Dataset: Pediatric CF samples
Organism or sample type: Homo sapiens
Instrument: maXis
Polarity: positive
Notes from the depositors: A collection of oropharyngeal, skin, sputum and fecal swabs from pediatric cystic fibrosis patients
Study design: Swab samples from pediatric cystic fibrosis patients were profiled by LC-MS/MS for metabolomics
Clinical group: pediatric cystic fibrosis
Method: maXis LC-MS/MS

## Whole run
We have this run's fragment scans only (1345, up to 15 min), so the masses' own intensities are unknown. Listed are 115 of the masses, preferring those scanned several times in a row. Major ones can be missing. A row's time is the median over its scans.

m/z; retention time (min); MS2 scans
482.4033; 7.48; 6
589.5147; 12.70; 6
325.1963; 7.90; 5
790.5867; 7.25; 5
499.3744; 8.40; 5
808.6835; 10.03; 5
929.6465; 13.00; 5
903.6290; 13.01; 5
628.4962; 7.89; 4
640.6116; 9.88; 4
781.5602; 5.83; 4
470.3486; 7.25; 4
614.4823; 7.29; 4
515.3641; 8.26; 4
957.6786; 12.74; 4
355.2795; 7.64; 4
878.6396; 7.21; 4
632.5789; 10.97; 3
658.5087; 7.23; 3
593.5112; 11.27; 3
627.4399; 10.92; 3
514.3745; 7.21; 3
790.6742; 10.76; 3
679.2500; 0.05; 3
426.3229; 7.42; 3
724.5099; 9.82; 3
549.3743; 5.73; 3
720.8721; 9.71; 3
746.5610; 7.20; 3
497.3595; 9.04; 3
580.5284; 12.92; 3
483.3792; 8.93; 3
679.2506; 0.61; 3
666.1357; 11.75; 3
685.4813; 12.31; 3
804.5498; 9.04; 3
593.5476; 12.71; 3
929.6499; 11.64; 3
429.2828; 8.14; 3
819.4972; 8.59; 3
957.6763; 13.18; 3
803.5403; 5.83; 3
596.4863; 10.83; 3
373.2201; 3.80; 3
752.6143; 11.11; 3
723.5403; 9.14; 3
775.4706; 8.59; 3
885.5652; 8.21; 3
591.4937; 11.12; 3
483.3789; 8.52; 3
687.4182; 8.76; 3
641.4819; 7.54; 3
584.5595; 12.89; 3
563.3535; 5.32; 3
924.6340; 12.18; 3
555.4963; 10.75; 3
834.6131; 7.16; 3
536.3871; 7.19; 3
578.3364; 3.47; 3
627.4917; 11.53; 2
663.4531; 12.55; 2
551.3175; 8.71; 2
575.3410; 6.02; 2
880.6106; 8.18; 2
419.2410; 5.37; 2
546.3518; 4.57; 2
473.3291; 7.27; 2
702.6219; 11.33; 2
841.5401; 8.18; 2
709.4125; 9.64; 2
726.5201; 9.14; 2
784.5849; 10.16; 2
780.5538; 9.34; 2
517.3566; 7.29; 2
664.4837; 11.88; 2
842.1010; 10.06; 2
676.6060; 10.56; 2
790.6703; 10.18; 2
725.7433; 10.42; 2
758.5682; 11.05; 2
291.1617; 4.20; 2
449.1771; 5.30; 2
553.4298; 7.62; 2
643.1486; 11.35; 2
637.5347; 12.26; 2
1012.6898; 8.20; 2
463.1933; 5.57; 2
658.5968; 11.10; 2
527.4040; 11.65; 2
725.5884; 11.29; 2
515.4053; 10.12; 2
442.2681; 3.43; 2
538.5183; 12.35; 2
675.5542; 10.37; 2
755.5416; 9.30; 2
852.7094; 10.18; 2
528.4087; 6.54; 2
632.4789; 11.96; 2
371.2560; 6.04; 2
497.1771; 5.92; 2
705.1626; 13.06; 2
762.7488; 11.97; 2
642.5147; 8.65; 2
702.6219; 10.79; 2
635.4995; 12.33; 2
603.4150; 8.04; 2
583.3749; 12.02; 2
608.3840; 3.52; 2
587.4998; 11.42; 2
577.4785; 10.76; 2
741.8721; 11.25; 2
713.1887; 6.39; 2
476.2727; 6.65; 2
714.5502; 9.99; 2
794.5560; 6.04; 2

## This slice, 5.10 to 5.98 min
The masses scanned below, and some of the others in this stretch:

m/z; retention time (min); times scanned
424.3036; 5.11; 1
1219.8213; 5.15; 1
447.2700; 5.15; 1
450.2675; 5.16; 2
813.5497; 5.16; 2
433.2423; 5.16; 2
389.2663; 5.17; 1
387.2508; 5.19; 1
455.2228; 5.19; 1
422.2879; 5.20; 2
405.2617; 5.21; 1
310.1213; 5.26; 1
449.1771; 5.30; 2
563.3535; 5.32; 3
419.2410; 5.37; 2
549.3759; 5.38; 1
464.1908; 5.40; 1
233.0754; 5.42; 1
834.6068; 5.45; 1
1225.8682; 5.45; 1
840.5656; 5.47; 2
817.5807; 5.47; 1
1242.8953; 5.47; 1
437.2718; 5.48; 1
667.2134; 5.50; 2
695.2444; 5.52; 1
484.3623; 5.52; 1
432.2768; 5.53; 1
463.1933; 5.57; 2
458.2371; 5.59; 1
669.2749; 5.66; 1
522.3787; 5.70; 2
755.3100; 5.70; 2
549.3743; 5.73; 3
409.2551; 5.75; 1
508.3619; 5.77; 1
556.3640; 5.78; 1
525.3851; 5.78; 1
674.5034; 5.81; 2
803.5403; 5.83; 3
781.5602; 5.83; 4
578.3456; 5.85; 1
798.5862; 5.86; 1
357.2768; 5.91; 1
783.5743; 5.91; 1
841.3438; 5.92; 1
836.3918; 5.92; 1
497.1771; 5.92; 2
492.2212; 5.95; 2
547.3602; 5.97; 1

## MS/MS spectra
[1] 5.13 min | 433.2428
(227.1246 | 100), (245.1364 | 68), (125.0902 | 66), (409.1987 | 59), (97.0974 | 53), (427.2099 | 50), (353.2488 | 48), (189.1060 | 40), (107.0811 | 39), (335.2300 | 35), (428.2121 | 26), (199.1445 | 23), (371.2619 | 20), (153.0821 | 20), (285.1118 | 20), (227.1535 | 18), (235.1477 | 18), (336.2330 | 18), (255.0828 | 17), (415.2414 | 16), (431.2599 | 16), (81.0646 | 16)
Ion formula probably C21H37O9+. A better scan would help confirm this. Some main peaks are unassigned, so the spectrum may be mixed.

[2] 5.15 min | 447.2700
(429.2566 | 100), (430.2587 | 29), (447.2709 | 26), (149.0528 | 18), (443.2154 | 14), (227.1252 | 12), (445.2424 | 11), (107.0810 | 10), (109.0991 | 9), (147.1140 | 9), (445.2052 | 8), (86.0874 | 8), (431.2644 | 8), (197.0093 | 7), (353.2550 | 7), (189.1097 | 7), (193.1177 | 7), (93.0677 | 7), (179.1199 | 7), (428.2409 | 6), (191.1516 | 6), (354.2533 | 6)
Ion formula probably C24H40NaO6+.

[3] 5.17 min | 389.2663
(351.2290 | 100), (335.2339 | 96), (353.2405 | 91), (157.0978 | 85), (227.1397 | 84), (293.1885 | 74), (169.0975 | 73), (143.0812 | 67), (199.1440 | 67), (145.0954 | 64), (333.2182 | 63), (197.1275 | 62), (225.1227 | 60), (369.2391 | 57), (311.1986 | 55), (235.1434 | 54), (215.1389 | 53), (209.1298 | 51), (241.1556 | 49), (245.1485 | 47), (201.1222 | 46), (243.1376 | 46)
Losses from the precursor: 3 H2O to 335.2339. Composition C24H37O4+; not identified further. Some main peaks are unassigned, so the spectrum may be mixed.

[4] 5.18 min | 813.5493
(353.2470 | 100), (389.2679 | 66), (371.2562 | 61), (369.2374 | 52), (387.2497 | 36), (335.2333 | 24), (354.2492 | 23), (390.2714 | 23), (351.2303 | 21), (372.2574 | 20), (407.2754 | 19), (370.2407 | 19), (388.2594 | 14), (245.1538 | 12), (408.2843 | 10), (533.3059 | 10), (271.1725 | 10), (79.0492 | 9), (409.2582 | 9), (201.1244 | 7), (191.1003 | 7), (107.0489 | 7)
Composition C48H77O10+; not identified further. Confidence 1.00. Class: Steroids and steroid derivatives.

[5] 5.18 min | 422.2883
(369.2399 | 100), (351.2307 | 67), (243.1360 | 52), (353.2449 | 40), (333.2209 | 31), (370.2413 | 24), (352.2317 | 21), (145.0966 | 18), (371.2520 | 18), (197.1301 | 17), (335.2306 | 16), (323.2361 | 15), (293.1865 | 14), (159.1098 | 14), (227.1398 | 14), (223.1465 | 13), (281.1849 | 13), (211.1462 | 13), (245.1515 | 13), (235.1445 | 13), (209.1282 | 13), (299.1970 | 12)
Composition C24H40NO5+; not identified further. A better scan would help confirm this.

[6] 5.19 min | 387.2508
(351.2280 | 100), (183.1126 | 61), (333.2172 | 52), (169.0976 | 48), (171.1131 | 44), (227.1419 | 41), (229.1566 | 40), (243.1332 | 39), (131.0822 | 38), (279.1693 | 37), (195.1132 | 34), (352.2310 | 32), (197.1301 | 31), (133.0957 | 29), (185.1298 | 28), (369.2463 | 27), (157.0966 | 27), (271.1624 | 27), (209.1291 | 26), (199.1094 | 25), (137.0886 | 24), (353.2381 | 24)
Ion formula probably C24H35O4+. Some main peaks are unassigned, so the spectrum may be mixed.

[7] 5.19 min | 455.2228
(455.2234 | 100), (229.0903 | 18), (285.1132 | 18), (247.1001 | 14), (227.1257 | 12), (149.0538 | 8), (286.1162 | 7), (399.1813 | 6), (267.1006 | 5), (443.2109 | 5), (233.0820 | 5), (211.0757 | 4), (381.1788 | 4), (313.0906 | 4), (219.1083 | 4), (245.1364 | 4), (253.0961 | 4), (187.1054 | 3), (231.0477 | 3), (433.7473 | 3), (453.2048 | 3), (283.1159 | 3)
Ion formula probably C21H36NaO9+. Another ion of the same compound would help confirm this.

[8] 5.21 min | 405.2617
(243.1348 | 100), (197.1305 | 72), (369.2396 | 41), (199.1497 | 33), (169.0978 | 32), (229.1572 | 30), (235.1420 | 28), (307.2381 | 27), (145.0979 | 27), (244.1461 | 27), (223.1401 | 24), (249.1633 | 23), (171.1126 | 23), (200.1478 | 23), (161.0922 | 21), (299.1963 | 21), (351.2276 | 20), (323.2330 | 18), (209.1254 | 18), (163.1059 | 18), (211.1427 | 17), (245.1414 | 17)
Losses from the precursor: 2 H2O to 369.2396. Composition C24H37O5+; not identified further. Some main peaks are unassigned, so the spectrum may be mixed.

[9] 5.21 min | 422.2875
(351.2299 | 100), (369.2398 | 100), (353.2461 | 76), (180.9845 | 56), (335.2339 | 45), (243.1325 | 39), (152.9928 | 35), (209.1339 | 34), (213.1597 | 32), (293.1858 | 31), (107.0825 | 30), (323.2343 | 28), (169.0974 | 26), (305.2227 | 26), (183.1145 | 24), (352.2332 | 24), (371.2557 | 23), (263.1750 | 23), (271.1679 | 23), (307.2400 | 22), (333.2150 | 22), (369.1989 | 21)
Ion formula probably C24H40NO5+. Some main peaks are unassigned, so the spectrum may be mixed.

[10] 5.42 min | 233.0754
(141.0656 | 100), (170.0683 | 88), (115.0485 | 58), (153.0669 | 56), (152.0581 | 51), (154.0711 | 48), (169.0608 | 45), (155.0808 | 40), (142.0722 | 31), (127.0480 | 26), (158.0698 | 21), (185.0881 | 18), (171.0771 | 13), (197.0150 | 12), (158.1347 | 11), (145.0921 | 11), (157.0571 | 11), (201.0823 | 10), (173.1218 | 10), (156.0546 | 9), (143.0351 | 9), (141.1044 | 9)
Losses from the precursor: CH2O2 + H2O to 169.0608. Low-mass fragments fit 141.0656 C6H9N2O2+. Formula: undetermined. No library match.

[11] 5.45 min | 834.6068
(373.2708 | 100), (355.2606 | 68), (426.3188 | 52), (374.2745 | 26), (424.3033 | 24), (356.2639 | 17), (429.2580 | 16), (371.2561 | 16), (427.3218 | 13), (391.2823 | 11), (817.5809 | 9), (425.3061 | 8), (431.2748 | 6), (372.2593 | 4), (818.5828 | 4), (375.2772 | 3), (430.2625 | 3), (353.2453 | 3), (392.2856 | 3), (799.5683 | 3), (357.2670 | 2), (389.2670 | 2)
Composition C48H84NO10+; not identified further. Confidence 0.97. Class: Steroids and steroid derivatives.

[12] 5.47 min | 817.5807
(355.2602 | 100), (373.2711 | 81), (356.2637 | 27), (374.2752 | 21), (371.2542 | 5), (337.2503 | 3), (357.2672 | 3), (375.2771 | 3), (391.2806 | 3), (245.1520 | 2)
Ion formula probably C48H81O10+. Another ion of the same compound would help confirm this. Confidence 0.78.

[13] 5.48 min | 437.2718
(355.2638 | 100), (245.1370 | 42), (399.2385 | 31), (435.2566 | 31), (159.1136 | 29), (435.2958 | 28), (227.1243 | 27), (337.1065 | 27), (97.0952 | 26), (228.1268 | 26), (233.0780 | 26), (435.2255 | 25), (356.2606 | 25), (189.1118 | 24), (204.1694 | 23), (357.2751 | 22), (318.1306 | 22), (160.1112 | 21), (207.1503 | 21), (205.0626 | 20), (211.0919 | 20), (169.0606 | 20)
Low-mass fragments fit 160.1112 C11H14N+. Formula: undetermined. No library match.

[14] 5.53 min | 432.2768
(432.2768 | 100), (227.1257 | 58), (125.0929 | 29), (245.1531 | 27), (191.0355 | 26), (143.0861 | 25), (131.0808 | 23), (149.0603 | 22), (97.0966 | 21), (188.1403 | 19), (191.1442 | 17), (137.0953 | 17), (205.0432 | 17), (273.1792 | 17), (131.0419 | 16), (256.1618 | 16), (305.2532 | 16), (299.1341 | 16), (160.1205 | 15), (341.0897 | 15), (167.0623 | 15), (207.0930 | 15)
Low-mass fragments fit 131.0808 C5H11N2O2+. Formula: undetermined. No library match.

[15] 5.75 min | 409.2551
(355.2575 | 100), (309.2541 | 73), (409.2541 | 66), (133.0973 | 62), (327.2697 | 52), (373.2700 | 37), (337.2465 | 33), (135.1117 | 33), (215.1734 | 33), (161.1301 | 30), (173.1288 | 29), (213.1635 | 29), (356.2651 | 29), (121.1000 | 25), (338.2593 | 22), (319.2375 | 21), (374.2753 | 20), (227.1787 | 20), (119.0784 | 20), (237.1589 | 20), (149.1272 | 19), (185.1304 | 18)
Low-mass fragments fit 149.1272 C6H17N2O2+, 135.1117 C5H15N2O2+, 121.1000 C9H13+. Formula: undetermined. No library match.

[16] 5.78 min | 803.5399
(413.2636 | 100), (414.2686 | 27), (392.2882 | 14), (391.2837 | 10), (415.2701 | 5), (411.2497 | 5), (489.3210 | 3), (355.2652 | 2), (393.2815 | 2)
Composition C48H76NaO8+; not identified further. Confidence 1.00. Class: Steroids and steroid derivatives.

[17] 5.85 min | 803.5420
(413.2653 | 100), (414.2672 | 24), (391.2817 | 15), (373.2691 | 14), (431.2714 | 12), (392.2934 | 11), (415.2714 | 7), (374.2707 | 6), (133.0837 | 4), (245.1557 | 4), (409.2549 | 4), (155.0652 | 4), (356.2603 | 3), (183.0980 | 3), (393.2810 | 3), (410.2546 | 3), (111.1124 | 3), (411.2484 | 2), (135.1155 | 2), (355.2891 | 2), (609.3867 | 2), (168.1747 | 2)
Composition C48H76NaO8+; not identified further. A better scan would help confirm this. Confidence 0.96.

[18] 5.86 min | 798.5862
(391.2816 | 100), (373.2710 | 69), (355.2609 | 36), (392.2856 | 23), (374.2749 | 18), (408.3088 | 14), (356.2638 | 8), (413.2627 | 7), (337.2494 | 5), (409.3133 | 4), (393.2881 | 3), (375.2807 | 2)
Composition C48H80NO8+; not identified further. Another ion of the same compound would help confirm this. Confidence 0.95.

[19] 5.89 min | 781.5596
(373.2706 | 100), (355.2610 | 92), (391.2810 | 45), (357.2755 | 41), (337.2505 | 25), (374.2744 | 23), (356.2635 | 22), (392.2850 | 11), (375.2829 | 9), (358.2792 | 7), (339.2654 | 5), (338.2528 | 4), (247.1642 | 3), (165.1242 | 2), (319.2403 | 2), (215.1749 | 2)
Ion formula probably C48H77O8+. Another ion of the same compound would help confirm this.

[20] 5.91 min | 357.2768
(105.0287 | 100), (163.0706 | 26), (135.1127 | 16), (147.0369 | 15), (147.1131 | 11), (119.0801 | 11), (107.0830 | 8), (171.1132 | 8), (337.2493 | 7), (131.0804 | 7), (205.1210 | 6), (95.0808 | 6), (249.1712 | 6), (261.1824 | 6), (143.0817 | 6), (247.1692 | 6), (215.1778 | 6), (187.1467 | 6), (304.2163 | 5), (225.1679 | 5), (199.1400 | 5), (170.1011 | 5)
Low-mass fragments fit 135.1127 C5H15N2O2+, 131.0804 C5H11N2O2+. Formula: undetermined. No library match.

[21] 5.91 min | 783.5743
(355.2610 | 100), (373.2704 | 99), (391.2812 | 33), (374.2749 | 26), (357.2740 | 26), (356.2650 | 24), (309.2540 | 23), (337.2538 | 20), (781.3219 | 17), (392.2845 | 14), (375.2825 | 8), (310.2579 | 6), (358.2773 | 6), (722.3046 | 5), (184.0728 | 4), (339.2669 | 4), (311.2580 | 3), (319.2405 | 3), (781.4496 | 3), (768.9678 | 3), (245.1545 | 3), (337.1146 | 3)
Ion formula probably C48H79O8+. Another ion of the same compound would help confirm this.

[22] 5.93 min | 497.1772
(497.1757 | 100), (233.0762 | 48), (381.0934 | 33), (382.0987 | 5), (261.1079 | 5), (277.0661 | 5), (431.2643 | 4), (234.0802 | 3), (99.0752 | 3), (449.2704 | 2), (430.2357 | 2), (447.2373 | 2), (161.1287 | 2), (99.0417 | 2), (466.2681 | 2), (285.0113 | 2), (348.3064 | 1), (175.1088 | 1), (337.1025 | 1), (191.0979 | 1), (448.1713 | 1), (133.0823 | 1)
Ion formula probably C25H30NaO9+. A better scan would help confirm this.

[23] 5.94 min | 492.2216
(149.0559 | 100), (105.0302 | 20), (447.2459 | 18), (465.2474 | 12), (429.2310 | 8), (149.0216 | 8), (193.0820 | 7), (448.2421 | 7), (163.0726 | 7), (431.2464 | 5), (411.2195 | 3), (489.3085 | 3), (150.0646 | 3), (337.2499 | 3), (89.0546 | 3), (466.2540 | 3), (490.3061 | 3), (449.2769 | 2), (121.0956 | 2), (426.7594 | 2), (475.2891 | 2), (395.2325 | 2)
Ion formula probably C25H34NO9+. Some main peaks are unassigned, so the spectrum may be mixed.

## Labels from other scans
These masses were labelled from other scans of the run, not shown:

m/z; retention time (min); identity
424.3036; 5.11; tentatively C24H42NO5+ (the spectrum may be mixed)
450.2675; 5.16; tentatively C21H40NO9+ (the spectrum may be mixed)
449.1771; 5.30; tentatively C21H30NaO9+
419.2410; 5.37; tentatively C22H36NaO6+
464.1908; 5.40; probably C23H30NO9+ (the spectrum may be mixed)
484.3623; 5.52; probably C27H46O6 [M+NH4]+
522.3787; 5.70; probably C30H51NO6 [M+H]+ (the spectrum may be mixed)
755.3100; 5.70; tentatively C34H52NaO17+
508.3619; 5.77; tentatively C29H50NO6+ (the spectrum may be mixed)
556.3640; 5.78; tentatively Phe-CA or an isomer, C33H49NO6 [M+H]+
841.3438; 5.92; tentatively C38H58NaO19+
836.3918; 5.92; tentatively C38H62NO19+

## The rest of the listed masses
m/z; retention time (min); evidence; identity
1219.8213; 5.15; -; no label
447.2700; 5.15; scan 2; tentatively C24H40NaO6+
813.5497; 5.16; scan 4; C48H77O10+
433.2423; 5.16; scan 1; tentatively C21H37O9+ (the spectrum may be mixed)
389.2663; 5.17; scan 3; probably C24H37O4+ (the spectrum may be mixed)
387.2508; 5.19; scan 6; tentatively C24H35O4+ (the spectrum may be mixed)
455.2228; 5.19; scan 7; tentatively C21H36NaO9+
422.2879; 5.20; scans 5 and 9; probably C24H40NO5+
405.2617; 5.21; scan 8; probably C24H37O5+ (the spectrum may be mixed)
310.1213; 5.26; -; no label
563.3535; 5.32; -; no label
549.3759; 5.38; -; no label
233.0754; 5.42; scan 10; no label
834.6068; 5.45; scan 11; C48H84NO10+
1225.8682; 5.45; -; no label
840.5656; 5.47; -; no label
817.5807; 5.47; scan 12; tentatively C48H81O10+
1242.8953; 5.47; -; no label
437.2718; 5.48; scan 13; no label
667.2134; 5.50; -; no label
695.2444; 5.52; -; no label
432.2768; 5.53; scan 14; no label
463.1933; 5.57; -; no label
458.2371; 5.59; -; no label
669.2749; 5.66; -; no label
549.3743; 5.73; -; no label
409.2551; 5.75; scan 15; no label
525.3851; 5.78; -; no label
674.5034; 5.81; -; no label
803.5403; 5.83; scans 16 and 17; C48H76NaO8+
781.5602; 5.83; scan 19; tentatively C48H77O8+
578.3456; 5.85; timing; probably [M+Na]+ of the molecule that gives 556.3640 (tentatively Phe-CA or an isomer)
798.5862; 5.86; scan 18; probably C48H80NO8+
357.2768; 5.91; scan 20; no label
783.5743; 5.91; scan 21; tentatively C48H79O8+
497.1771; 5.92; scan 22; tentatively C25H30NaO9+
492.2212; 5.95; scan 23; tentatively C25H34NO9+ (the spectrum may be mixed)
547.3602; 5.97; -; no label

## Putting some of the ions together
- At 5.78 min, 2 masses probably come from one molecule, tentatively Phe-CA or an isomer (C33H49NO6): 556.3640 [M+H]+ and 578.3456 [M+Na]+.